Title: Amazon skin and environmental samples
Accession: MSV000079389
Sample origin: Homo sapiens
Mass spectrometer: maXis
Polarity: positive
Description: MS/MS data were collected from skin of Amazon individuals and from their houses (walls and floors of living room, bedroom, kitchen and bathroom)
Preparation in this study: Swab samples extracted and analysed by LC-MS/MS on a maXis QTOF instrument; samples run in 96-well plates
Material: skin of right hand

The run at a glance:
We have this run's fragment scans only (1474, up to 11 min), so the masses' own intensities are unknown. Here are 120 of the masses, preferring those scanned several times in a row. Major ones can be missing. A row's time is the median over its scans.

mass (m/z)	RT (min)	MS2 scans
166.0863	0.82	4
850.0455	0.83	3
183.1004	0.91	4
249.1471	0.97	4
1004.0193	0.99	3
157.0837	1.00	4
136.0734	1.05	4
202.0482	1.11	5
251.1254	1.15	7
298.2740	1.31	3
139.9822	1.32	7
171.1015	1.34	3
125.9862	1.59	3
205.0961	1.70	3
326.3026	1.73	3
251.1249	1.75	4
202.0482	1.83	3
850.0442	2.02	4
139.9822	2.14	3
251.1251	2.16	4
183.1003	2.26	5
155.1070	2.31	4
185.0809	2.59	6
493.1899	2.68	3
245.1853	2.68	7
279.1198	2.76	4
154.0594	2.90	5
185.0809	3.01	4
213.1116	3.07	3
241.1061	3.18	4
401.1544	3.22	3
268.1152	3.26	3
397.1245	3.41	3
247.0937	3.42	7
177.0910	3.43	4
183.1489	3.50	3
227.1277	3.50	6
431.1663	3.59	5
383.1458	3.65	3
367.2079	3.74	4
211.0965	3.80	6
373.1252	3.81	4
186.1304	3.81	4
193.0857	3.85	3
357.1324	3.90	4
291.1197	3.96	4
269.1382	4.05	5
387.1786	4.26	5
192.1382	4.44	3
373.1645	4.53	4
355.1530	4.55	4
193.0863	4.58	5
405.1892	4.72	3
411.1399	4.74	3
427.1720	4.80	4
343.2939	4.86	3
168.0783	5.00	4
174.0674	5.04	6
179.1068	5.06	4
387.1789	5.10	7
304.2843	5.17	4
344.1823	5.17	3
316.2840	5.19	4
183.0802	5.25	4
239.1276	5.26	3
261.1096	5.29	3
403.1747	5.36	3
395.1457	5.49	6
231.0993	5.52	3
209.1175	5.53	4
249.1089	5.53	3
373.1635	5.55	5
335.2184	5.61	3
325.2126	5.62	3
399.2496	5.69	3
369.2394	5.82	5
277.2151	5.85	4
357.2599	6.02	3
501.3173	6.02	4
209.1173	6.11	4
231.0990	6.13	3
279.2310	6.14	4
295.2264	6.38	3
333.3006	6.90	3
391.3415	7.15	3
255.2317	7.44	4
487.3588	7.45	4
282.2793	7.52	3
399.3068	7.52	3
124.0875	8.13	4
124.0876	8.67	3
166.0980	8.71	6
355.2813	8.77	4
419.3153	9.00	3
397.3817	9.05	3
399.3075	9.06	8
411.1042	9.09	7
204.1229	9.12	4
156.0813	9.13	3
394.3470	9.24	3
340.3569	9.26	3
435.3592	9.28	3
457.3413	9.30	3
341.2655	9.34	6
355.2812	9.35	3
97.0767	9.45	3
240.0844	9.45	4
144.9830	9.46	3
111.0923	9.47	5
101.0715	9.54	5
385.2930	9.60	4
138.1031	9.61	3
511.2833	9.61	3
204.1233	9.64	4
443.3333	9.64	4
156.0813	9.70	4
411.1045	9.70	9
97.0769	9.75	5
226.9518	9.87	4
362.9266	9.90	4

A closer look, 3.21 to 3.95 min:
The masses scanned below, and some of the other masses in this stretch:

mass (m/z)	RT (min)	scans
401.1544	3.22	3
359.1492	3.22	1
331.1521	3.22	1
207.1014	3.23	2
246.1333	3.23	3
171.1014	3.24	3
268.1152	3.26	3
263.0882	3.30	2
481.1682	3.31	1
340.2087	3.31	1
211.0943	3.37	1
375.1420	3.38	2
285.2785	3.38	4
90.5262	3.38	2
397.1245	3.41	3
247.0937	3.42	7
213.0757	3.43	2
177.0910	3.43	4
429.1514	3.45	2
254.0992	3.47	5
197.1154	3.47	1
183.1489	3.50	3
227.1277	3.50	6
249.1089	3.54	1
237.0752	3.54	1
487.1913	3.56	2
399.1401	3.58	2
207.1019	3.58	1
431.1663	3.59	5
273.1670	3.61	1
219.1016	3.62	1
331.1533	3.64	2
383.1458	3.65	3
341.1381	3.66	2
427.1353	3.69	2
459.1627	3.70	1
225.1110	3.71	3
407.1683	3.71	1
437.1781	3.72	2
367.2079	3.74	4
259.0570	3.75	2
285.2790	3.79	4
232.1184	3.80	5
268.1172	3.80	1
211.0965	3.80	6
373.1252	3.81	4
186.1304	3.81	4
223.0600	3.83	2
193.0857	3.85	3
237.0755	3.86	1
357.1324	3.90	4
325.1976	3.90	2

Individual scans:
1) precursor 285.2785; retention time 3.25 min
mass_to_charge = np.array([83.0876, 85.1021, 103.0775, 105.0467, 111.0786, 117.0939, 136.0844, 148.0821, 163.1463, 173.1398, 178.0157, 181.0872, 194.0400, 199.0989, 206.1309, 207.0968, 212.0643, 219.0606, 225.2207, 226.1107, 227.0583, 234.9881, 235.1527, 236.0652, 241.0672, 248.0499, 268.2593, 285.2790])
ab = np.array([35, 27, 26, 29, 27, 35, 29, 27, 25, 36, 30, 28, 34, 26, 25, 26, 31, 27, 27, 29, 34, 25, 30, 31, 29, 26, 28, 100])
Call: Best ion formula, uncertain: C18H37O2+. Much of the strong signal is not assigned to this ion.

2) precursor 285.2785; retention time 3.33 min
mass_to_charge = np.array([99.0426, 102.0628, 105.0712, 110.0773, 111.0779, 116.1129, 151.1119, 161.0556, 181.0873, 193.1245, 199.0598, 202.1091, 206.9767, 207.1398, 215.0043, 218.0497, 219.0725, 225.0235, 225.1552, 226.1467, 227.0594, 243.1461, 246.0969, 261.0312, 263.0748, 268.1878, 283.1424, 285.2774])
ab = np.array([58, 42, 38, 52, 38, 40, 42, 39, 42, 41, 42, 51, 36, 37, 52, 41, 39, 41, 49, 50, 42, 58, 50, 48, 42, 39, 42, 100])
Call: Best ion formula, uncertain: C18H37O2+. Much of the strong signal is not assigned to this ion.

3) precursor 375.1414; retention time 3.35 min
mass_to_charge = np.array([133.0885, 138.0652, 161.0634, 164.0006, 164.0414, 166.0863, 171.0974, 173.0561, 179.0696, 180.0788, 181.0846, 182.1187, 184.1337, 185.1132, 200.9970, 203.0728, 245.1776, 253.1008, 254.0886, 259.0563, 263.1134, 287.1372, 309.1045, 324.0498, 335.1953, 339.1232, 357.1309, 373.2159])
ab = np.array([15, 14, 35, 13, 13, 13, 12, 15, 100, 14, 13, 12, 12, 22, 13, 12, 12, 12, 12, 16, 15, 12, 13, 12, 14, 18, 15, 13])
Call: Losses from the precursor: H2O to 357.1309.

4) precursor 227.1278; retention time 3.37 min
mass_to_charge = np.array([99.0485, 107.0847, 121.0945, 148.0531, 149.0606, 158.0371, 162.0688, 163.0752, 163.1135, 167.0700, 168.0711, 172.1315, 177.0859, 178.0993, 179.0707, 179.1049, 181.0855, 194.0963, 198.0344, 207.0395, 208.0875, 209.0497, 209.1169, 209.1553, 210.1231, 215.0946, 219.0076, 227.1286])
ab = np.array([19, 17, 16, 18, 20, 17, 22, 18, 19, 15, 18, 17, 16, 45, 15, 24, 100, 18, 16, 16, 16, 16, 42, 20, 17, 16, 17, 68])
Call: Ion formula C12H19O4+; adduct and structure open.

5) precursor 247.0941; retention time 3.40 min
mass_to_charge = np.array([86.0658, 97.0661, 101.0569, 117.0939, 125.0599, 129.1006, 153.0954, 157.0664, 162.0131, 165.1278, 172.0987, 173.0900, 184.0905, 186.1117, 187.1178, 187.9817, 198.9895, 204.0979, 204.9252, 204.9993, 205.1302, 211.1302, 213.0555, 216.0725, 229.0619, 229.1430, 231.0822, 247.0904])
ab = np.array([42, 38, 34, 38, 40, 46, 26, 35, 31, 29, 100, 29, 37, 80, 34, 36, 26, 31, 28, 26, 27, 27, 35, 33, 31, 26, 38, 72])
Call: Not annotated.

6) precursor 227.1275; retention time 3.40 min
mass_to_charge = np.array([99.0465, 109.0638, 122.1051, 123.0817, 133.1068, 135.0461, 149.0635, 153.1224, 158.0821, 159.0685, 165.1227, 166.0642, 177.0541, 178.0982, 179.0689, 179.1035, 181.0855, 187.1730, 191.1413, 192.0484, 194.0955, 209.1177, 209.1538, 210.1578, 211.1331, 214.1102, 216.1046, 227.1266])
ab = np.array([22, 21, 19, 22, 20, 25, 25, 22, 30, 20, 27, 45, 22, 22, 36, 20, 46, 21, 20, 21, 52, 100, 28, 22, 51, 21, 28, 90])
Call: Best ion formula, uncertain: C12H19O4+.

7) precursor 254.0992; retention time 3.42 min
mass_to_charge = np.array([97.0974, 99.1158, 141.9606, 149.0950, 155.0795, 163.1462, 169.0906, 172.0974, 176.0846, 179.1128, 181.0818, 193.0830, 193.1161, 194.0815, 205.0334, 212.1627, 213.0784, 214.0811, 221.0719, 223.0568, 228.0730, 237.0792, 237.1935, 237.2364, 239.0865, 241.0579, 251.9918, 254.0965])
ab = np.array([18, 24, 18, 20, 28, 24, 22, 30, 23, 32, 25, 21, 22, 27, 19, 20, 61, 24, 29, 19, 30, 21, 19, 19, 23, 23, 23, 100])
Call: Losses from the precursor: CH5N to 223.0568. Low-mass fragments fit 172.0974 C8H14NO3+.

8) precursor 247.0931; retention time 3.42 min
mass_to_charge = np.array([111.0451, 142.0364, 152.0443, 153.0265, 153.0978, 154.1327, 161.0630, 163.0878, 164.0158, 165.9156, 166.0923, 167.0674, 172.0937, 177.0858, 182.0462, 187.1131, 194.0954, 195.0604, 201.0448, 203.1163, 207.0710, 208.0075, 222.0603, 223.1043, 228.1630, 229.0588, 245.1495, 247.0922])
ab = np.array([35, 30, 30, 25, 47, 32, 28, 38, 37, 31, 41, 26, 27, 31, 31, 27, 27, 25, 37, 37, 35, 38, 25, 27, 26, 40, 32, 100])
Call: Low-mass fragments fit 111.0451 C6H7O2+.

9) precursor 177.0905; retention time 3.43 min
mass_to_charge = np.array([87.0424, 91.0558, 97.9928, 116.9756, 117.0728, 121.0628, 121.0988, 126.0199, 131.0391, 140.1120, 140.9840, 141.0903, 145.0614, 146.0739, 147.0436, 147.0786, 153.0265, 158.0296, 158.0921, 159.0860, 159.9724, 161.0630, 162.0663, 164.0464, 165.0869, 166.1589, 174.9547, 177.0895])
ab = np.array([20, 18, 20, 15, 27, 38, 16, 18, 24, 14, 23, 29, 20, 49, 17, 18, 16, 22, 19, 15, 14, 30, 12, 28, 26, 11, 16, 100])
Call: No annotation.

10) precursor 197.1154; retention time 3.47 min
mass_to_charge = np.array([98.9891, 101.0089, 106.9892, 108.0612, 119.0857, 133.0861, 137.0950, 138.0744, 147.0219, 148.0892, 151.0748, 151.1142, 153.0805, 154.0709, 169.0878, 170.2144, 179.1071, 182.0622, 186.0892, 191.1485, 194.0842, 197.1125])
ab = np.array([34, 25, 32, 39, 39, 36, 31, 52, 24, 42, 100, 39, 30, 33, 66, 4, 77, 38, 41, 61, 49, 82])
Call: Losses from the precursor: C2H4O2 to 137.0950.

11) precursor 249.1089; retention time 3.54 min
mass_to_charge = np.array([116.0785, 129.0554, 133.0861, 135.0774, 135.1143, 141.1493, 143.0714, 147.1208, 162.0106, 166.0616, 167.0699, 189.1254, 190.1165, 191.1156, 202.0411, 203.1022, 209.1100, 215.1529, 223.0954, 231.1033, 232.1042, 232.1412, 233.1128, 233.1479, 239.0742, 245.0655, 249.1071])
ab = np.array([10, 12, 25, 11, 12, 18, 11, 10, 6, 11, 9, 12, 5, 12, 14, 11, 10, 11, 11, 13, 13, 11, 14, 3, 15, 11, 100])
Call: Losses from the precursor: CH2O2 to 203.1022. Low-mass fragments fit 143.0714 C7H11O3+, 129.0554 C6H9O3+.

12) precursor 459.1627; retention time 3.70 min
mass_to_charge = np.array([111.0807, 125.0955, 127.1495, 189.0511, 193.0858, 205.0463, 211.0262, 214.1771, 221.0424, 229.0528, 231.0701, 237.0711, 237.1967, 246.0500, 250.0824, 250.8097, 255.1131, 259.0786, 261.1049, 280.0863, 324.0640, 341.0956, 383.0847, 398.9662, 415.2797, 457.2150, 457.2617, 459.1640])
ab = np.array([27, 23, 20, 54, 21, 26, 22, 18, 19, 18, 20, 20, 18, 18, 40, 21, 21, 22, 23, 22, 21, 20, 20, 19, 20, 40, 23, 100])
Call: Best ion formula, uncertain: C22H28NaO9+. This ion alone may not settle the call.
Fragment ions: 111.0807 C7H11O+; 125.0955 C8H13O+; 189.0511 C9H10NaO3+; 193.0858 C11H13O3+; 205.0463 C9H10NaO4+; 221.0424 C9H10NaO5+; 231.0701 C6H15O9+; 246.0500 C11H11NaO5+•; 259.0786 C9H16NaO7+; 459.1640 C22H28NaO9+ (precursor)

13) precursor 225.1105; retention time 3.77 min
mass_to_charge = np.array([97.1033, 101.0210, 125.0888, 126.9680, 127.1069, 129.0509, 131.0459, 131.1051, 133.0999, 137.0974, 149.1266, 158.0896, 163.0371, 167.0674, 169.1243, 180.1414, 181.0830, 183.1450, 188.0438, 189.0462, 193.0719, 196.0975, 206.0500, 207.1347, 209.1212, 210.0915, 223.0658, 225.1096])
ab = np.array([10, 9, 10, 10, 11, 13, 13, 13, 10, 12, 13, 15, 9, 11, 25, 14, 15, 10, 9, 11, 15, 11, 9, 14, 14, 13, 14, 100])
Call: Ion formula C10H18NaO4+; adduct and structure open. This ion alone may not settle the call.

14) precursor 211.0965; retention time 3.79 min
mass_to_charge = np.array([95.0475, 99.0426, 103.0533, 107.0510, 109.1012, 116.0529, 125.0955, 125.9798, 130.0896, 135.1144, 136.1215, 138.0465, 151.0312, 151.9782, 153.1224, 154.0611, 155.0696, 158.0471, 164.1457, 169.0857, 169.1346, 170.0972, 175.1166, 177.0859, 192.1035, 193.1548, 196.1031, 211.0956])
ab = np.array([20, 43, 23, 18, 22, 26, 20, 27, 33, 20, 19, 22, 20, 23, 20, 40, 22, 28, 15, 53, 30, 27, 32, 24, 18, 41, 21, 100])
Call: Ion formula C11H15O4+; adduct and structure open. Much of the strong signal is not assigned to this ion.

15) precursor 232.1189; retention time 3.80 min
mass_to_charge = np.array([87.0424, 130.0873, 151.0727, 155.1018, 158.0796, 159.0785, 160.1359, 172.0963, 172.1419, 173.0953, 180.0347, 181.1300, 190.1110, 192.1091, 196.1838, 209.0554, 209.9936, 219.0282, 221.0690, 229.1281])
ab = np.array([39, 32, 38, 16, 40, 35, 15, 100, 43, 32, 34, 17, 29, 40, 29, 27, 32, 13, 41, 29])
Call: Best ion formula, uncertain: C10H18NO5+. This scan alone may not settle the call. Much of the strong signal is not assigned to this ion.

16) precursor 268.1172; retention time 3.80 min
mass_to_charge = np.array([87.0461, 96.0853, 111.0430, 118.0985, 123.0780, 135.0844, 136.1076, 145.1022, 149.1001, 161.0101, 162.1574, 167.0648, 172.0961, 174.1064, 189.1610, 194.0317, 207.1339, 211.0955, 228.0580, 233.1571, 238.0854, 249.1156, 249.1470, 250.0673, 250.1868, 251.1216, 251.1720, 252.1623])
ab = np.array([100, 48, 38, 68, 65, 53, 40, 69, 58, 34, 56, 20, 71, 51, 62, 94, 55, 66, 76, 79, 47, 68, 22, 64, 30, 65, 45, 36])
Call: Low-mass fragments fit 118.0985 C4H12N3O+.

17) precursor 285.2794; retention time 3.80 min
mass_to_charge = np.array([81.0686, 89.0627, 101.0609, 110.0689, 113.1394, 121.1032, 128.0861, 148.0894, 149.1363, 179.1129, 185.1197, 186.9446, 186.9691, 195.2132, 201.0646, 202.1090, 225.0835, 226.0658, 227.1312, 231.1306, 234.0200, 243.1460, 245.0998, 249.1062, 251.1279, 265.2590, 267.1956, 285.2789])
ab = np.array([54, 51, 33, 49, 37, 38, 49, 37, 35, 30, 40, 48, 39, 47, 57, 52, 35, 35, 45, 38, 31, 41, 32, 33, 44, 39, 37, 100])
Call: Best ion formula, uncertain: C18H37O2+. Much of the strong signal is not assigned to this ion.

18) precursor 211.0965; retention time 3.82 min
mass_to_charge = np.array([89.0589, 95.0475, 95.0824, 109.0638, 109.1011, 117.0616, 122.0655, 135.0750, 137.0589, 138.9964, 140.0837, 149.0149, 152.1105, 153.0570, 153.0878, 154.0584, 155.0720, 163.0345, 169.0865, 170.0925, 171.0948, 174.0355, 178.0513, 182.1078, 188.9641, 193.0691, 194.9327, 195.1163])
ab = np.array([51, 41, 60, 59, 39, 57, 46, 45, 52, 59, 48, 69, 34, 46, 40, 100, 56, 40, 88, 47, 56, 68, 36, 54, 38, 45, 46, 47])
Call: Losses from the precursor: C2H2O to 169.0865. Low-mass fragments fit 109.1011 C8H13+, 89.0589 C4H9O2+.

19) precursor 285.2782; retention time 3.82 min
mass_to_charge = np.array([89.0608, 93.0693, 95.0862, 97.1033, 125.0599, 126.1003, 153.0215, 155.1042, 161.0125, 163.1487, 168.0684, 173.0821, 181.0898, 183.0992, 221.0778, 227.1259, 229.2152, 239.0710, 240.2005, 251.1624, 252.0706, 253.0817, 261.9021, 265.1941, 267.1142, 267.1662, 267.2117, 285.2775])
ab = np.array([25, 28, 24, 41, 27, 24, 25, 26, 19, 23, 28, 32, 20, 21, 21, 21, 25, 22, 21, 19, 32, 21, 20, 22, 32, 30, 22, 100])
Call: Best ion formula, uncertain: C18H37O2+. This scan alone may not settle the call. Much of the strong signal is not assigned to this ion.

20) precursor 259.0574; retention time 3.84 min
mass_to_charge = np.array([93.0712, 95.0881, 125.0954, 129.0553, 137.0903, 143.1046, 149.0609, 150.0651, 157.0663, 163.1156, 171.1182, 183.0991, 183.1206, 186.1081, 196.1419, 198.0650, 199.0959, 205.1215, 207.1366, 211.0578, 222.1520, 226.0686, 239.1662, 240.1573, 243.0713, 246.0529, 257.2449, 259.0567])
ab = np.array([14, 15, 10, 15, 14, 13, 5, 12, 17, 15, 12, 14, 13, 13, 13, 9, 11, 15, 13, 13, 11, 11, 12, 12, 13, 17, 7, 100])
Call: Ion formula C12H12NaO5+; adduct and structure open. This ion alone may not settle the call. Much of the strong signal is not assigned to this ion.

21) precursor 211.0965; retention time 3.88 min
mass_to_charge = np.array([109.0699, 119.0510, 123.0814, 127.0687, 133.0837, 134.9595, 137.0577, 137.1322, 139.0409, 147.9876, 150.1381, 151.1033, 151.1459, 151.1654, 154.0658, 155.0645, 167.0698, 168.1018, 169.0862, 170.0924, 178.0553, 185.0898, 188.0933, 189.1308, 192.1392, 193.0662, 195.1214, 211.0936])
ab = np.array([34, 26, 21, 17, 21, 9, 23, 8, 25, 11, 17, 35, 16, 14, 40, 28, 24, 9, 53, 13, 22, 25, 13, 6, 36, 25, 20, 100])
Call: Losses from the precursor: C2H2O to 169.0862. Low-mass fragments fit 123.0814 C8H11O+.

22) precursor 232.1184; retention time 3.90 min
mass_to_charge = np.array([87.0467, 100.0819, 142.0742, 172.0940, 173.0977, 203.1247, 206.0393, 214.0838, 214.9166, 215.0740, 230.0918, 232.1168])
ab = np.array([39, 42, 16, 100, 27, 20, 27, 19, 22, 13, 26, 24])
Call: Best ion formula, uncertain: C10H18NO5+. This scan alone may not settle the call. Much of the strong signal is not assigned to this ion.

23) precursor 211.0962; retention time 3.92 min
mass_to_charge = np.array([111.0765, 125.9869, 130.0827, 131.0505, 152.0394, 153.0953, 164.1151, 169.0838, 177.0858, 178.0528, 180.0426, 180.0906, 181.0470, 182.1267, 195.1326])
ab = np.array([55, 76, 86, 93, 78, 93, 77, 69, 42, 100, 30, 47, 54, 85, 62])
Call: Best ion formula, uncertain: C11H15O4+. This scan alone may not settle the call. Much of the strong signal is not assigned to this ion.

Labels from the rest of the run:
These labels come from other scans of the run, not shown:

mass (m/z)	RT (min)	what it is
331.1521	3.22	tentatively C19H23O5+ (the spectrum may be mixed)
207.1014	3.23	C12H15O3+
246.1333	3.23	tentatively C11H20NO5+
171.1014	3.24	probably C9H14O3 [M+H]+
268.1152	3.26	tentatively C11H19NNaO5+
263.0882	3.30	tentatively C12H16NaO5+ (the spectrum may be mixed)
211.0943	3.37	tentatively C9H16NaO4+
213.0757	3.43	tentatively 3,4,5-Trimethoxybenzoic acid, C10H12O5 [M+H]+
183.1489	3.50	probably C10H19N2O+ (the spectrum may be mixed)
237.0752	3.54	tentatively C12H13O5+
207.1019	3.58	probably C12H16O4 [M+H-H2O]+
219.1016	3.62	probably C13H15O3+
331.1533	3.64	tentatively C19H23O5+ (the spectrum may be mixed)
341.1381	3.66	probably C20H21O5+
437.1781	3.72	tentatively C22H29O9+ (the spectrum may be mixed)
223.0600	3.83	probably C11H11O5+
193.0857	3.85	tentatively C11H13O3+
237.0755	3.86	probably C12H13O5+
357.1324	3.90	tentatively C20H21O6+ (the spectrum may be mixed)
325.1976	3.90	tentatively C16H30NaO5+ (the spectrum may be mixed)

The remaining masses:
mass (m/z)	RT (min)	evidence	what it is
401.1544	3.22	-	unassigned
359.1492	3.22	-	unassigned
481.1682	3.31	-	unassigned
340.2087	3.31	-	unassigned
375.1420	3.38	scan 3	unassigned
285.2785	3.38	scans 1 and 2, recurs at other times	tentatively C18H37O2+ (the spectrum may be mixed) (perhaps background, or a peak's tail)
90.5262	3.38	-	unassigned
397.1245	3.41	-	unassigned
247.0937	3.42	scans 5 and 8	unassigned
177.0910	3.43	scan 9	unassigned
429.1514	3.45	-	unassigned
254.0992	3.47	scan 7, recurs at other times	unassigned (perhaps background, or a peak's tail)
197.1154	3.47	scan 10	unassigned
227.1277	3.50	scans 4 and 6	probably C12H19O4+
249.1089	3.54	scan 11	unassigned
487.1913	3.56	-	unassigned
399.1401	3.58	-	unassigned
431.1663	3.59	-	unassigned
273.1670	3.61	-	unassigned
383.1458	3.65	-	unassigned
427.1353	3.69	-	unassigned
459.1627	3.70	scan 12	tentatively C22H28NaO9+
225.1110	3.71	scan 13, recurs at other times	probably C10H18NaO4+ (perhaps background, or a peak's tail)
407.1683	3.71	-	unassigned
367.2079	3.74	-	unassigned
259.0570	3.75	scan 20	probably C12H12NaO5+ (the spectrum may be mixed)
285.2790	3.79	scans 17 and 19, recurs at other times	tentatively C18H37O2+ (the spectrum may be mixed) (perhaps background, or a peak's tail)
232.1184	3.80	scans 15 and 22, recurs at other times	tentatively C10H18NO5+ (the spectrum may be mixed) (perhaps background, or a peak's tail)
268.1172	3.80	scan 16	unassigned
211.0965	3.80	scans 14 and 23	probably C11H15O4+ (the spectrum may be mixed)
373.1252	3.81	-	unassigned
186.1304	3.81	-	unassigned